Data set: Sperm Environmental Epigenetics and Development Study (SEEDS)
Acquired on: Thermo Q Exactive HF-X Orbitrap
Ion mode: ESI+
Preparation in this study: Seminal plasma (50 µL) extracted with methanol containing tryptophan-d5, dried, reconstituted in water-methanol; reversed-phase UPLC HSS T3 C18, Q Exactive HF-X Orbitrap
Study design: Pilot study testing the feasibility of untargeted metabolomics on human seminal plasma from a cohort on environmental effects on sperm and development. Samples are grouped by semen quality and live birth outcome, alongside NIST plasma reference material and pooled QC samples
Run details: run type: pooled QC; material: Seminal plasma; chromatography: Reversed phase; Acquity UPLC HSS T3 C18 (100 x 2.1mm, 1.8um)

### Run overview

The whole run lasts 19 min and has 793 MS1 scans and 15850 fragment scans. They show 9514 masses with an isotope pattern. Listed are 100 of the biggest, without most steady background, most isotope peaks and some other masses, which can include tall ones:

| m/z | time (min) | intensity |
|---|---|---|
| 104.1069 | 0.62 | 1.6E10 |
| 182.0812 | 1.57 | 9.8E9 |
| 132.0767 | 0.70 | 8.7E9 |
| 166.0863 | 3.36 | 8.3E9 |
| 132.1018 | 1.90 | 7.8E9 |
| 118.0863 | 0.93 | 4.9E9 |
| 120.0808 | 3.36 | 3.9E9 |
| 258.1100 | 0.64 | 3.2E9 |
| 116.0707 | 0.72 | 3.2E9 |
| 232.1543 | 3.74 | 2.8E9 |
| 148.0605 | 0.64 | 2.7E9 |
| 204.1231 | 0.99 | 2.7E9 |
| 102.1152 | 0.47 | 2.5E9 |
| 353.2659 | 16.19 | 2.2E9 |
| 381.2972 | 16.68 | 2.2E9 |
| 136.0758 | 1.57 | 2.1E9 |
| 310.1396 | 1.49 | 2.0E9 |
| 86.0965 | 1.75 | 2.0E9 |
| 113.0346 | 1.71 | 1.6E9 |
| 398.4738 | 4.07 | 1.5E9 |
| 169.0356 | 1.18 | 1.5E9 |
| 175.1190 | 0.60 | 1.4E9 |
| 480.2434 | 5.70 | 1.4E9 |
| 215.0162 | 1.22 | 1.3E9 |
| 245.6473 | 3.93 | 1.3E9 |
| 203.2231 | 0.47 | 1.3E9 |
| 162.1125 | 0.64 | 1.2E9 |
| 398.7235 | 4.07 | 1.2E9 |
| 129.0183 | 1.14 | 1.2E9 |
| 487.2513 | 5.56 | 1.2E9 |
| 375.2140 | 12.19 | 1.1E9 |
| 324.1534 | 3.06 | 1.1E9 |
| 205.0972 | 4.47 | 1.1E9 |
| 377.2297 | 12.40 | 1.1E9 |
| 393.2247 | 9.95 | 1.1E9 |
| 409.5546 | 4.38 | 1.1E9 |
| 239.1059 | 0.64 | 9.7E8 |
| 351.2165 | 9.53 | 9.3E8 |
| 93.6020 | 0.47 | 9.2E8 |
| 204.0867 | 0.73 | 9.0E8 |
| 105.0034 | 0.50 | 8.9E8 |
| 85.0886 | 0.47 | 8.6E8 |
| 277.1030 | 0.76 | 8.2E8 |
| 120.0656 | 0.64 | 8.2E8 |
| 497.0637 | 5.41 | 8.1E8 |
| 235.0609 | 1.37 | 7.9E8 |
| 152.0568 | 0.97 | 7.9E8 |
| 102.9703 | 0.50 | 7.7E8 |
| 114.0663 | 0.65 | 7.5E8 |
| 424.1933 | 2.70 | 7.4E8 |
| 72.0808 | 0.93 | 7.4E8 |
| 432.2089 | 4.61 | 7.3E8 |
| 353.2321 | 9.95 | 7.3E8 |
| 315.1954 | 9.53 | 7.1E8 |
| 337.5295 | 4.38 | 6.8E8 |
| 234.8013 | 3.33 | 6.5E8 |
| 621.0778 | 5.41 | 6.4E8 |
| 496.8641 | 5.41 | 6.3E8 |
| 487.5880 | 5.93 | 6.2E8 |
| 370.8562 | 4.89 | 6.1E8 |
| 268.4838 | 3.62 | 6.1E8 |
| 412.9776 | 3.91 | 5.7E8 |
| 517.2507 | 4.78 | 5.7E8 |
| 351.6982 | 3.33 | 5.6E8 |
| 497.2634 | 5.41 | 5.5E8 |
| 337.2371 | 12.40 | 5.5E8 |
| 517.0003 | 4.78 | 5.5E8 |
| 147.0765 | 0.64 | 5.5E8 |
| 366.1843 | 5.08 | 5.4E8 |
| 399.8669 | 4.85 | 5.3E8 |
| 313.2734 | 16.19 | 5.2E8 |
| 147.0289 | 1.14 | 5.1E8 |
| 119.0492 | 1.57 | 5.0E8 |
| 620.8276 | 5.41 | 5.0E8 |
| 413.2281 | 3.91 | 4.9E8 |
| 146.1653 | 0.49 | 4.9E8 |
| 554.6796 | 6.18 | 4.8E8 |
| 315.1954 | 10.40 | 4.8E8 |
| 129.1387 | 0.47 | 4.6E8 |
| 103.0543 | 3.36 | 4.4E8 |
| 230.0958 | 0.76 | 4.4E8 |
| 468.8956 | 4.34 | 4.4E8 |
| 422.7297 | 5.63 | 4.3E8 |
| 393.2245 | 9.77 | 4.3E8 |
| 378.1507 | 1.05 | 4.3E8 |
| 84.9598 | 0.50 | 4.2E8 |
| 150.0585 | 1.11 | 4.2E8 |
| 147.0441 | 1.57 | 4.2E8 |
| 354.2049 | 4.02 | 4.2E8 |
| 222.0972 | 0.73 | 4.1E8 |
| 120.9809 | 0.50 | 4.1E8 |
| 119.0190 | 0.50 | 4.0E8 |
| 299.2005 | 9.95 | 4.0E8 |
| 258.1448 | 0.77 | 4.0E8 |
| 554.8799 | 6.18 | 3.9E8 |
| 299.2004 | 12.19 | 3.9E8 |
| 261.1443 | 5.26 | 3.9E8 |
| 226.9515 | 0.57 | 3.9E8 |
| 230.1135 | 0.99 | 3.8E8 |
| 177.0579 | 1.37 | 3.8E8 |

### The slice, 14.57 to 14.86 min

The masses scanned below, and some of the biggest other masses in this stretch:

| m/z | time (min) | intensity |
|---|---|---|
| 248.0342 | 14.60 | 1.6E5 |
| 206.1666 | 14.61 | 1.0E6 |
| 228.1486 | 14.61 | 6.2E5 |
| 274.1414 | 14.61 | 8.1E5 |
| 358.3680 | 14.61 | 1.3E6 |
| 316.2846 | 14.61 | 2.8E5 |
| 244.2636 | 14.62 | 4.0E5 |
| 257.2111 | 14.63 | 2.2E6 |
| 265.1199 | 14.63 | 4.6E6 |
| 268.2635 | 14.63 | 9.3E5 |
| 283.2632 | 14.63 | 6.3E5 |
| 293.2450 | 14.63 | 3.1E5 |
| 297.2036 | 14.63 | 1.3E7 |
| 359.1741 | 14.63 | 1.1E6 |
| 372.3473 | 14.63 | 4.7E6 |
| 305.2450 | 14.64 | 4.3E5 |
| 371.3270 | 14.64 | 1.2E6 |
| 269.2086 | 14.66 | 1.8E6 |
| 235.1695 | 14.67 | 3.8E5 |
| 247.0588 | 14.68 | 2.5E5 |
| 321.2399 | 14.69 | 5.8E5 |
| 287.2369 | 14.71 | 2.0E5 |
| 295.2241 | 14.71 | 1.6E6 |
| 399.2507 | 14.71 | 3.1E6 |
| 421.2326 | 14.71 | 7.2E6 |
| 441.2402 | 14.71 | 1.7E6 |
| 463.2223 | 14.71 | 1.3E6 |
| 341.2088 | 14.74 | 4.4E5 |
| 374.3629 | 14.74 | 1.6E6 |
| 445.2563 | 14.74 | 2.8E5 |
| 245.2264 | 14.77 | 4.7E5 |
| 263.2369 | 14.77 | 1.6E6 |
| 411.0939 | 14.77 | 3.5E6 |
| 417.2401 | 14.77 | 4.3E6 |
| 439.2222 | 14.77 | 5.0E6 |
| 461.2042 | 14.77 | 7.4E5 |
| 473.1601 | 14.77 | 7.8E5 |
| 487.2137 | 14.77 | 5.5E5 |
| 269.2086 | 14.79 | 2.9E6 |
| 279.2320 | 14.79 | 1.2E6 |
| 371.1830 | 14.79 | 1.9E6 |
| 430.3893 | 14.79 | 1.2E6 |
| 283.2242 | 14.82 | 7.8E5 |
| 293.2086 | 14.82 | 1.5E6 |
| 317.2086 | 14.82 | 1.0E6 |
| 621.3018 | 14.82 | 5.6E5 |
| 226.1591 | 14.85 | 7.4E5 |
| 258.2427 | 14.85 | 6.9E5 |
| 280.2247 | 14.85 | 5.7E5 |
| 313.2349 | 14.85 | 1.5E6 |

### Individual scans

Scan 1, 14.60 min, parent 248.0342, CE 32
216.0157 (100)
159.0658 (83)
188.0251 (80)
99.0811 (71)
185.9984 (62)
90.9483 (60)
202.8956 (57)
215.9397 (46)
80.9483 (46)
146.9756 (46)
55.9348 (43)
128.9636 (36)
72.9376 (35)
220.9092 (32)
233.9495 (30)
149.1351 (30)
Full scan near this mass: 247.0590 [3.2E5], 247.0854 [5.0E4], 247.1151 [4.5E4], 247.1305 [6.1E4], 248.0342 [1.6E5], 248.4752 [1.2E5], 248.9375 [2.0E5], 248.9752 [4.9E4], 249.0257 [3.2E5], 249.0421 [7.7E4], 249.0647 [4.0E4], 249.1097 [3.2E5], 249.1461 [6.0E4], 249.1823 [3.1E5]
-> Likely inorganic or metal-containing ion.

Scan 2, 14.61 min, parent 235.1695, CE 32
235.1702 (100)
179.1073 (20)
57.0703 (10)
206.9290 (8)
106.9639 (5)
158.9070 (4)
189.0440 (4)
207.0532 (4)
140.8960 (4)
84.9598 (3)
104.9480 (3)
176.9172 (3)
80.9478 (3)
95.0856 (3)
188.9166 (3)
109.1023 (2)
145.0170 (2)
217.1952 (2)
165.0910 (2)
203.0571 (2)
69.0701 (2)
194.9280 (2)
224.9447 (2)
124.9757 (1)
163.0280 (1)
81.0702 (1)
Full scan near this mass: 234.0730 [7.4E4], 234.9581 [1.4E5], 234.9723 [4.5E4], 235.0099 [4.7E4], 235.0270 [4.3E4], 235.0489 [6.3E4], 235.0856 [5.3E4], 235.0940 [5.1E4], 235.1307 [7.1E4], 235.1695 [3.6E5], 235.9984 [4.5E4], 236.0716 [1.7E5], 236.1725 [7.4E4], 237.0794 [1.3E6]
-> Ion formula C15H23O2+; adduct and structure open. The spectrum may be mixed.

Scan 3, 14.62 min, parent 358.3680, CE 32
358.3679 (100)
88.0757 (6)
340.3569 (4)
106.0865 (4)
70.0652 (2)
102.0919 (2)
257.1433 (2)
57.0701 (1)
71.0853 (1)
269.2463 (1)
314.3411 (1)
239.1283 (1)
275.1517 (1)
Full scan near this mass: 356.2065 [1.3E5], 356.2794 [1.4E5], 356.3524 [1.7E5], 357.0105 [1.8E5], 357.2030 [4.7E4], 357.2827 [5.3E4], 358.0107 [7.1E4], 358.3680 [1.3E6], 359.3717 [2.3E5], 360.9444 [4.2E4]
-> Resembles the [M+H]+ spectrum of Lauryldiethanolamine (CCCCCCCCCCCCN(CCO)CCO, m/z 274.2741); the precursor differs by +C6H12. (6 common, 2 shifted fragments) So [M+H]+ of C22H47NO2. Treat the relationship as a lead only.
Peak assignments:
57.0701 C4H9+
70.0652 C4H8N+
71.0853 C5H11+
88.0757 C4H10NO+
102.0919 C5H12NO+
106.0865 C4H12NO2+
314.3411 C20H44NO+ loss of C2H4O
340.3569 C22H46NO+ loss of H2O
358.3679 C22H48NO2+ precursor

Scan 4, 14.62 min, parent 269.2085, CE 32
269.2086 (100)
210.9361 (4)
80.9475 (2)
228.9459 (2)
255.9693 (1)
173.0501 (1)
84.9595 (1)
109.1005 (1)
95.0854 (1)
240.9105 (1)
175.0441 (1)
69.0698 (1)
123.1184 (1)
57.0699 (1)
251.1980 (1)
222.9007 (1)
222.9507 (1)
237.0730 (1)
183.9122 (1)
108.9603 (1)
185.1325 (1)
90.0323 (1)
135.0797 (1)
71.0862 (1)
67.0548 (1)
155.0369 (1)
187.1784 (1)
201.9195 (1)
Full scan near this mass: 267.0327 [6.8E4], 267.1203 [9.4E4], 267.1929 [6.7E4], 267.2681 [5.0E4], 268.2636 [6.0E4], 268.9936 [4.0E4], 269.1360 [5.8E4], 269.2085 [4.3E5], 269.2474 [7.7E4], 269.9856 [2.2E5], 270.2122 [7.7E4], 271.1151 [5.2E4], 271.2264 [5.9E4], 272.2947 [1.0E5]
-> Precursor loses H2O to 251.1980. Small ions: 69.0698 C5H9+, 67.0548 C5H7+, 57.0699 C4H9+.

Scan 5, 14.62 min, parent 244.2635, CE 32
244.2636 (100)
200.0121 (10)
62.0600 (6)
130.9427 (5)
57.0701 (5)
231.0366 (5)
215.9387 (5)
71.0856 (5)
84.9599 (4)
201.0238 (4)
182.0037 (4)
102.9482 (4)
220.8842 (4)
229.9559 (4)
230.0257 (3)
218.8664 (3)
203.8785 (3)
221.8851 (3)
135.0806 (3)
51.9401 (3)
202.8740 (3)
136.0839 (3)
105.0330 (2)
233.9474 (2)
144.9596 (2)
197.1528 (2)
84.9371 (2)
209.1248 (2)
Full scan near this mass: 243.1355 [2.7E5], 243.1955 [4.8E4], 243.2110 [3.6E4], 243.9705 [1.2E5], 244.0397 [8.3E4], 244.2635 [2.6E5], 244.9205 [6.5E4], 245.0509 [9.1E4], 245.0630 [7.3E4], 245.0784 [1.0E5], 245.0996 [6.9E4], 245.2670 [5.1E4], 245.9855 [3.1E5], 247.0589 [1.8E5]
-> C15H34NO+; most likely C15H33NO as [M+H]+. No structure assigned. The spectrum may be mixed.

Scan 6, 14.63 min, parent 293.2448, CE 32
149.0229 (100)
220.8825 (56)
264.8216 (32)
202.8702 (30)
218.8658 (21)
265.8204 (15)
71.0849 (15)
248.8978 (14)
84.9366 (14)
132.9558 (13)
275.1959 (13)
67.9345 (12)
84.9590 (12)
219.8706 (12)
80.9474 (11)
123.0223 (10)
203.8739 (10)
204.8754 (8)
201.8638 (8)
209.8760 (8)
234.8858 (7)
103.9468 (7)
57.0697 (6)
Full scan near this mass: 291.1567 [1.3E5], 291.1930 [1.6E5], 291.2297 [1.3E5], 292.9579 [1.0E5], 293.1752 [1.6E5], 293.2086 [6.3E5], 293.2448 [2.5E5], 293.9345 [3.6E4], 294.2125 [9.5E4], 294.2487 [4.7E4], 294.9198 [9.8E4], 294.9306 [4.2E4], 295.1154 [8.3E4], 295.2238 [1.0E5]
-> Likely inorganic or metal-containing ion. The spectrum may be mixed.

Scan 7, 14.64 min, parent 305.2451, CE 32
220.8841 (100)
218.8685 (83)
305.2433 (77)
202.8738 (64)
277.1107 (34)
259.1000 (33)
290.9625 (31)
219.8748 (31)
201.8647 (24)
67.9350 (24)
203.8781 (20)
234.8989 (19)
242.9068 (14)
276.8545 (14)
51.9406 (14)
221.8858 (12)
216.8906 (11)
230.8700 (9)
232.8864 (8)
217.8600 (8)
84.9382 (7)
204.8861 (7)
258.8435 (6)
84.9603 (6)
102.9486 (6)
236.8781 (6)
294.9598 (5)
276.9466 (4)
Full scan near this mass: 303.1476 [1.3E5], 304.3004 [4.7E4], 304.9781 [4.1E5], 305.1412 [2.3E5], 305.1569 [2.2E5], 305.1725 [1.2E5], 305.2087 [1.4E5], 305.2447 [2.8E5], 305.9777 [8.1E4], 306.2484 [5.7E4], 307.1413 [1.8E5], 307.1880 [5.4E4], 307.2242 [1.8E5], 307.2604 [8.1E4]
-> Ion formula C18H34NaO2+; adduct and structure open. This ion alone may not settle the call. Some main peaks are unassigned, so the spectrum may be mixed. The spectrum may be mixed.

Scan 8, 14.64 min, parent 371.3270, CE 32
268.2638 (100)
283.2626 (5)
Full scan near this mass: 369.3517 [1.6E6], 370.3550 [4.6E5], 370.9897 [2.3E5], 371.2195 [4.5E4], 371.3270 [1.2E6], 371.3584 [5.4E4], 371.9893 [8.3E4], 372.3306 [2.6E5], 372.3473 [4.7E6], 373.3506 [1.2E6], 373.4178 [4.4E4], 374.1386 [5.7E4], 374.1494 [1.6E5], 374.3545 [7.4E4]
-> Ion formula C21H43N2O3+; adduct and structure open.
Peak assignments:
268.2638 C17H34NO+ loss of C4H9NO2
283.2626 C18H35O2+ loss of C3H8N2O

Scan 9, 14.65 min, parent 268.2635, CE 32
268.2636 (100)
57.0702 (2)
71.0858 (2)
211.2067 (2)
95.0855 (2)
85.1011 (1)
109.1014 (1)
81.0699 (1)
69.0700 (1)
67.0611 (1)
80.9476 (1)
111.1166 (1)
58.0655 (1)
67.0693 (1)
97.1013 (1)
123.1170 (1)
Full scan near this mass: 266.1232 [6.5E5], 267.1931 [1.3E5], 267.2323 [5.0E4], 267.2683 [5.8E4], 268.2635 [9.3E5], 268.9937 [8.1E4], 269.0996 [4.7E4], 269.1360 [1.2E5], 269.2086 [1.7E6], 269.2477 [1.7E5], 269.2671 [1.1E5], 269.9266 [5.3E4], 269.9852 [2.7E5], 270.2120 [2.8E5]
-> Ion formula C17H34NO+; adduct and structure open.
Peak assignments:
57.0702 C4H9+
58.0655 C3H8N+
69.0700 C5H9+ loss of C12H25NO
71.0858 C5H11+ loss of C12H23NO
81.0699 C6H9+ loss of C11H25NO
85.1011 C6H13+ loss of C11H21NO
95.0855 C7H11+ loss of C10H23NO
97.1013 C7H13+ loss of C10H21NO
109.1014 C8H13+ loss of C9H21NO
111.1166 C8H15+ loss of C9H19NO
123.1170 C9H15+ loss of C8H19NO
211.2067 C14H27O+ loss of C3H7N
268.2636 C17H34NO+ precursor

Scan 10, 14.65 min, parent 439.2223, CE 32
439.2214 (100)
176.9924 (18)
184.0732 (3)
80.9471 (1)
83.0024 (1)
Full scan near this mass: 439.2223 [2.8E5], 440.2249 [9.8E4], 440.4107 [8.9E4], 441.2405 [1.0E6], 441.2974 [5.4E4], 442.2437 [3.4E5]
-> Best ion formula, uncertain: C21H37NaO6P+. A better scan would help confirm this.
Peak assignments:
176.9924 C3H7NaO5P+
439.2214 C21H37NaO6P+ precursor

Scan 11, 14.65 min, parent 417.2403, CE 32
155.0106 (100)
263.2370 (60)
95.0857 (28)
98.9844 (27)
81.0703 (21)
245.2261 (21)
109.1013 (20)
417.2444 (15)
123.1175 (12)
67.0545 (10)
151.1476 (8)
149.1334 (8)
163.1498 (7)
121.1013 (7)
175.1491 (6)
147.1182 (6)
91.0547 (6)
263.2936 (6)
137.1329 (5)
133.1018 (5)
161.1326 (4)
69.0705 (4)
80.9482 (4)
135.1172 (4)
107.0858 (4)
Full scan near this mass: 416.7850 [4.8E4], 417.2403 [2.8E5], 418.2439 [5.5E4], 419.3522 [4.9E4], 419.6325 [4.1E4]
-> Comes out with scan 10, and together they fit one molecule, C21H37O6P, as [M+Na]+ there and [M+H]+ here. That would make the ion C21H38O6P+.
Possible structures for C21H37O6P [M+H]+ (probability):
CPA(18:2(9Z,12Z)/0:0), CCCCCC=CCC=CCCCCCCCC(=O)OCC1COP(=O)(O)O1: 0.43
not listed: 0.57
Peak assignments:
67.0545 C5H7+
69.0705 C5H9+
81.0703 C6H9+
91.0547 C7H7+
95.0857 C7H11+
98.9844 H4O4P+
107.0858 C8H11+
109.1013 C8H13+
121.1013 C9H13+
123.1175 C9H15+
133.1018 C10H13+
135.1172 C10H15+
137.1329 C10H17+
149.1334 C11H17+
151.1476 C11H19+
155.0106 C3H8O5P+
161.1326 C12H17+
175.1491 C13H19+
245.2261 C18H29+ loss of C3H9O6P
263.2370 C18H31O+ loss of C3H7O5P
417.2444 C21H38O6P+ precursor

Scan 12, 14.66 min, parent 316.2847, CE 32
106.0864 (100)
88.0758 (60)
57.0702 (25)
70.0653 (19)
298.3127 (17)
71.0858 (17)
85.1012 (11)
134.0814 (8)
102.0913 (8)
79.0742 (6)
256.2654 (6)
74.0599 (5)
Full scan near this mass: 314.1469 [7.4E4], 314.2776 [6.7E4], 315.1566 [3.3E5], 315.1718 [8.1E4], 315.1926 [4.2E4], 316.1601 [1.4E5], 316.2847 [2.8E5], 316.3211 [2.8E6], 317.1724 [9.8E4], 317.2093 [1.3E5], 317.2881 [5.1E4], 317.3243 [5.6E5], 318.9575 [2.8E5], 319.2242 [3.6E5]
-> C18H38NO3+; most likely C18H37NO3 as [M+H]+. No structure assigned. The spectrum may be mixed.
Possible structures for C18H37NO3 [M+H]+ (probability):
N,N-bis(2-hydroxyethyl)tetradecanamide, CCCCCCCCCCCCCC(=O)N(CCO)CCO: 0.25
not listed: 0.75
Peak assignments:
57.0702 C4H9+
70.0653 C4H8N+
71.0858 C5H11+
74.0599 C3H8NO+
85.1012 C6H13+
88.0758 C4H10NO+
102.0913 C5H12NO+
106.0864 C4H12NO2+
134.0814 C5H12NO3+ loss of C13H26

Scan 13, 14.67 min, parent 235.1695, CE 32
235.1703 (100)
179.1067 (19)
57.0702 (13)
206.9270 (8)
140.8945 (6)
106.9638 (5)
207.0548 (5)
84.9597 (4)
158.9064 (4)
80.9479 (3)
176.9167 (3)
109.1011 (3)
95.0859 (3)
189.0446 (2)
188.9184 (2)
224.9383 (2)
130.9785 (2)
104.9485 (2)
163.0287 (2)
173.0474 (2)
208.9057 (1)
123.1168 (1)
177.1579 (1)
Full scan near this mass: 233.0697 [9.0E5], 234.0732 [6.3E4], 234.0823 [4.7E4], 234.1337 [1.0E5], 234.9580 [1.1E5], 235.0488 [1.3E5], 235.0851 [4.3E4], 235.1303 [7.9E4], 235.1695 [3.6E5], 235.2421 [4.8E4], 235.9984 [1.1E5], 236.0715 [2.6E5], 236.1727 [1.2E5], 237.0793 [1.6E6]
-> Ion formula C15H23O2+; adduct and structure open. The spectrum may be mixed.

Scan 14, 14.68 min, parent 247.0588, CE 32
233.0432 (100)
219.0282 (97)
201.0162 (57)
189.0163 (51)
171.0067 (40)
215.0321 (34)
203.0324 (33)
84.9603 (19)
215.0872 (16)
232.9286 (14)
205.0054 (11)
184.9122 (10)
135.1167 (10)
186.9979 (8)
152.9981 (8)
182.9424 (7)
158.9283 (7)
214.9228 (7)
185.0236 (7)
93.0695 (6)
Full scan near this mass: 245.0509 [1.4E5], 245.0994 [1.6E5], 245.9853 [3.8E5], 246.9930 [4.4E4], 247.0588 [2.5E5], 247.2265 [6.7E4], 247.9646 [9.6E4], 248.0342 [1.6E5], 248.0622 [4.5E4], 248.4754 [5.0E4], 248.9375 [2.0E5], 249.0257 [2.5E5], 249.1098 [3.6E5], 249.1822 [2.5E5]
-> Precursor loses C2H4 to 219.0282, CH4O to 215.0321, C2H6O to 201.0162. Small ions: 93.0695 C7H9+.

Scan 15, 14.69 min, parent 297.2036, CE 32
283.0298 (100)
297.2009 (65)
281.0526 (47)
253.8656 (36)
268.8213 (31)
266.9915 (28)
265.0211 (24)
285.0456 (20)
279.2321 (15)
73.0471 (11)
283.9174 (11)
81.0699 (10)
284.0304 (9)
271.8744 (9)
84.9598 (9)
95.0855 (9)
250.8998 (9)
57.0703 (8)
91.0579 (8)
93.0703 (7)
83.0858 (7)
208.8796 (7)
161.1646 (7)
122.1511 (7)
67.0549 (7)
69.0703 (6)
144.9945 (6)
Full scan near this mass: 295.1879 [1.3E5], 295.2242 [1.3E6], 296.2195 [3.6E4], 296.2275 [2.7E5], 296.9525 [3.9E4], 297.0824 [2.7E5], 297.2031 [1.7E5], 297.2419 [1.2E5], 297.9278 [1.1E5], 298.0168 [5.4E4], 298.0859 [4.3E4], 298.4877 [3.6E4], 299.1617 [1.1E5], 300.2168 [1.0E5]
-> Likely siloxane background ion. A better scan would help confirm this. The spectrum may be mixed.

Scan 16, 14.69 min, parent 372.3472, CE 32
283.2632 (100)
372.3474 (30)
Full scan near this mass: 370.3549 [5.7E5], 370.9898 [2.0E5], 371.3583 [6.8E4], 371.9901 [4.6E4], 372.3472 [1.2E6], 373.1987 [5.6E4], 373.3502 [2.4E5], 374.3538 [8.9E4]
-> Likely 2-hexadecanoyloxyethyl-(2-hydroxyethyl)-dimethylazanium, CCCCCCCCCCCCCCCC(=O)OCC[N+](C)(C)CCO or a close isomer (C22H46NO3, [M]+).
Peak assignments:
283.2632 C18H35O2+ loss of C4H11NO
372.3474 C22H46NO3+ precursor

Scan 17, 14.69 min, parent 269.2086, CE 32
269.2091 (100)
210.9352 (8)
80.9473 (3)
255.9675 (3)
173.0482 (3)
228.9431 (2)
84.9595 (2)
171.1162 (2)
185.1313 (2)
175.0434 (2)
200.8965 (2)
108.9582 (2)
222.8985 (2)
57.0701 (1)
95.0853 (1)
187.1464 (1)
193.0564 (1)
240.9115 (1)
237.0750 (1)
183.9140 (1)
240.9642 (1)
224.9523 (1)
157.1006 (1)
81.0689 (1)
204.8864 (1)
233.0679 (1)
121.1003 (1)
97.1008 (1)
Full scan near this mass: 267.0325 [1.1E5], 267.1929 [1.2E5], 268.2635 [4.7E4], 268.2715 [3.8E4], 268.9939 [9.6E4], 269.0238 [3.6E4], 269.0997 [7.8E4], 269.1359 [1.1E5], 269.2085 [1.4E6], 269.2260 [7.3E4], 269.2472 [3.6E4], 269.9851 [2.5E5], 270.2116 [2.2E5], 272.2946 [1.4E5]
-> Small ions: 57.0701 C4H9+.

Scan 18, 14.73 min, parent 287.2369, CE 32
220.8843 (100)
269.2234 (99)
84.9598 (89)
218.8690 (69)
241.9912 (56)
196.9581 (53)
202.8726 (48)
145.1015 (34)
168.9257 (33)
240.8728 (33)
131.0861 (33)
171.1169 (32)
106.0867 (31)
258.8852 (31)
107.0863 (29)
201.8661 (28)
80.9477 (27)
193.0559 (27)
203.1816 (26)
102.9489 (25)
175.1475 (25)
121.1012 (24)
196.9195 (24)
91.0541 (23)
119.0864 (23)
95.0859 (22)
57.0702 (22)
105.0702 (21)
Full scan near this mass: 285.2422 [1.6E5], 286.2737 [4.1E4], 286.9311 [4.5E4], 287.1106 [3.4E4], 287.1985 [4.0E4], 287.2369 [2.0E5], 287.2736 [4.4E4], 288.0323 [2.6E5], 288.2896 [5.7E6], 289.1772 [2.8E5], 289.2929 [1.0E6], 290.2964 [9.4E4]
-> Small ions: 171.1169 C13H15+, 145.1015 C11H13+, 131.0861 C10H11+, 121.1012 C9H13+, 105.0702 C8H9+, 95.0859 C7H11+, 91.0541 C7H7+, 57.0702 C4H9+.

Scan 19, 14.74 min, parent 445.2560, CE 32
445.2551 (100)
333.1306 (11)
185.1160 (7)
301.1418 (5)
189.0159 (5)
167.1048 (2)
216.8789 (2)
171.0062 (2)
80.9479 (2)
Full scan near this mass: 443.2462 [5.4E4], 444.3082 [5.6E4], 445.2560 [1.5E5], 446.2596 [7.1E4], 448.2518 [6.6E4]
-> C24H38NaO6+; most likely C24H38O6 as [M+Na]+. No structure assigned.
Peak assignments:
167.1048 C8H16NaO2+
189.0159 C8H6NaO4+
301.1418 C16H22NaO4+ loss of C8H16O2
333.1306 C16H22NaO6+ loss of C8H16
445.2551 C24H38NaO6+ precursor

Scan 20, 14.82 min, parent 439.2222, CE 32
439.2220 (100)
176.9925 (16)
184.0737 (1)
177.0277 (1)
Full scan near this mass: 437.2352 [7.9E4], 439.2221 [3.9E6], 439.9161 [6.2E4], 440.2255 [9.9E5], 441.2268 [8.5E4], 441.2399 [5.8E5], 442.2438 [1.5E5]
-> Best ion formula, uncertain: C21H37NaO6P+.
Peak assignments:
176.9925 C3H7NaO5P+
439.2220 C21H37NaO6P+ precursor

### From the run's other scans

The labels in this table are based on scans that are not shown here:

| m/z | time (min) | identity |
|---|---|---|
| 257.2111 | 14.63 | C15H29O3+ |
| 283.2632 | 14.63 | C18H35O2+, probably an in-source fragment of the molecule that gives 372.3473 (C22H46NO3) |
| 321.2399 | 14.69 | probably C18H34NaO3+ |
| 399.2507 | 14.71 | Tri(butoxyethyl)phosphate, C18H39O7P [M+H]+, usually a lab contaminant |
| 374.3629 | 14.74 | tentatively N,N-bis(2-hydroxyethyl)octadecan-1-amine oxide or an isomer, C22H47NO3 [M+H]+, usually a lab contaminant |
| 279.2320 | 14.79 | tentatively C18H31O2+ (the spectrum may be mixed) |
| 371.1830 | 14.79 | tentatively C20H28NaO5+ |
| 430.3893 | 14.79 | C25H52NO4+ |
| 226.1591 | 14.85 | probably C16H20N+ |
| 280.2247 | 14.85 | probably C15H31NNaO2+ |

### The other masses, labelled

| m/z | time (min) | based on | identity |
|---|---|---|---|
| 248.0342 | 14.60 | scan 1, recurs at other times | probably an inorganic or metal-containing ion (perhaps background, or a peak's tail) |
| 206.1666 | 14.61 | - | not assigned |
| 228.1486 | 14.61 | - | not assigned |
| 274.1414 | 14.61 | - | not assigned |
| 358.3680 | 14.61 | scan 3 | probably C22H47NO2 [M+H]+ |
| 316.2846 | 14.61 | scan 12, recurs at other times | probably C18H37NO3 [M+H]+ (the spectrum may be mixed) (perhaps background, or a peak's tail) |
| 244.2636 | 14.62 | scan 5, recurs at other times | probably C15H33NO [M+H]+ (the spectrum may be mixed) (perhaps background, or a peak's tail) |
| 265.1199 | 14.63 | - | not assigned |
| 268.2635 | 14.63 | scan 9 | C17H34NO+ |
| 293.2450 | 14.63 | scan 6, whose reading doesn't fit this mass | not assigned |
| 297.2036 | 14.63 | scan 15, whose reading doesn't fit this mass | not assigned |
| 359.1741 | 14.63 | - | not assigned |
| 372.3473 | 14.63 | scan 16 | likely 2-hexadecanoyloxyethyl-(2-hydroxyethyl)-dimethylazanium or an isomer, C22H46NO3 [M]+ |
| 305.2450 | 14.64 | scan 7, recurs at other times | probably C18H34NaO2+ (the spectrum may be mixed) (perhaps background, or a peak's tail) |
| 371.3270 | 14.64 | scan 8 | C21H43N2O3+ |
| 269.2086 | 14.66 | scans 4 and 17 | not assigned |
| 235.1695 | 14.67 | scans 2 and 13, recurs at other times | probably C15H23O2+ (the spectrum may be mixed) (perhaps background, or a peak's tail) |
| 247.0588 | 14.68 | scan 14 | not assigned |
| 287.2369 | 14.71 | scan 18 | not assigned |
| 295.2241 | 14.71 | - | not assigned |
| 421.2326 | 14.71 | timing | probably [M+Na]+ of the molecule that gives 399.2507 (Tri(butoxyethyl)phosphate), usually a lab contaminant |
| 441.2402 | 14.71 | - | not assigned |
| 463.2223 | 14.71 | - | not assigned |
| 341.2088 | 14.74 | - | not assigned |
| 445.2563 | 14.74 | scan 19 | probably C24H38O6 [M+Na]+ |
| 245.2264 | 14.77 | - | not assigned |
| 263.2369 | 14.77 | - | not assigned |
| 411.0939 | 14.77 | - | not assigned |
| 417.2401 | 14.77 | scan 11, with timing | probably [M+H]+ of the molecule that gives 439.2222 (tentatively C21H37O6P) |
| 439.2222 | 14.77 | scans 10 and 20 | tentatively C21H37NaO6P+, which with 417.2401 and 461.2042 fits [M+Na]+ of C21H37O6P |
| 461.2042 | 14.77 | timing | probably [M+2Na-H]+ of the molecule that gives 439.2222 (tentatively C21H37O6P) |
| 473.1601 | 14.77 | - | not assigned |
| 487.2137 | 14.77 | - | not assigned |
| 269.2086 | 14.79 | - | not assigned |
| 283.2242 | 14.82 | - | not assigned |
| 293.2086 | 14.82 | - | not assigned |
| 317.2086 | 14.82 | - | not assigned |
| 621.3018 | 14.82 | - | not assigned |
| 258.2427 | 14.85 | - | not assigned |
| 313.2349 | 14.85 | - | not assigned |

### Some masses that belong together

- At 14.63 min, 2 masses probably come from one molecule, likely 2-hexadecanoyloxyethyl-(2-hydroxyethyl)-dimethylazanium or an isomer (C22H46NO3): 372.3473 [M]+ and 283.2632 fragment.
- At 14.71 min, 2 masses probably come from one molecule, Tri(butoxyethyl)phosphate (C18H39O7P), usually a lab contaminant: 399.2507 [M+H]+ and 421.2326 [M+Na]+.
- At 14.77 min, 3 masses probably come from one molecule, C21H37O6P: 439.2222 [M+Na]+, 417.2401 [M+H]+ and 461.2042 [M+2Na-H]+.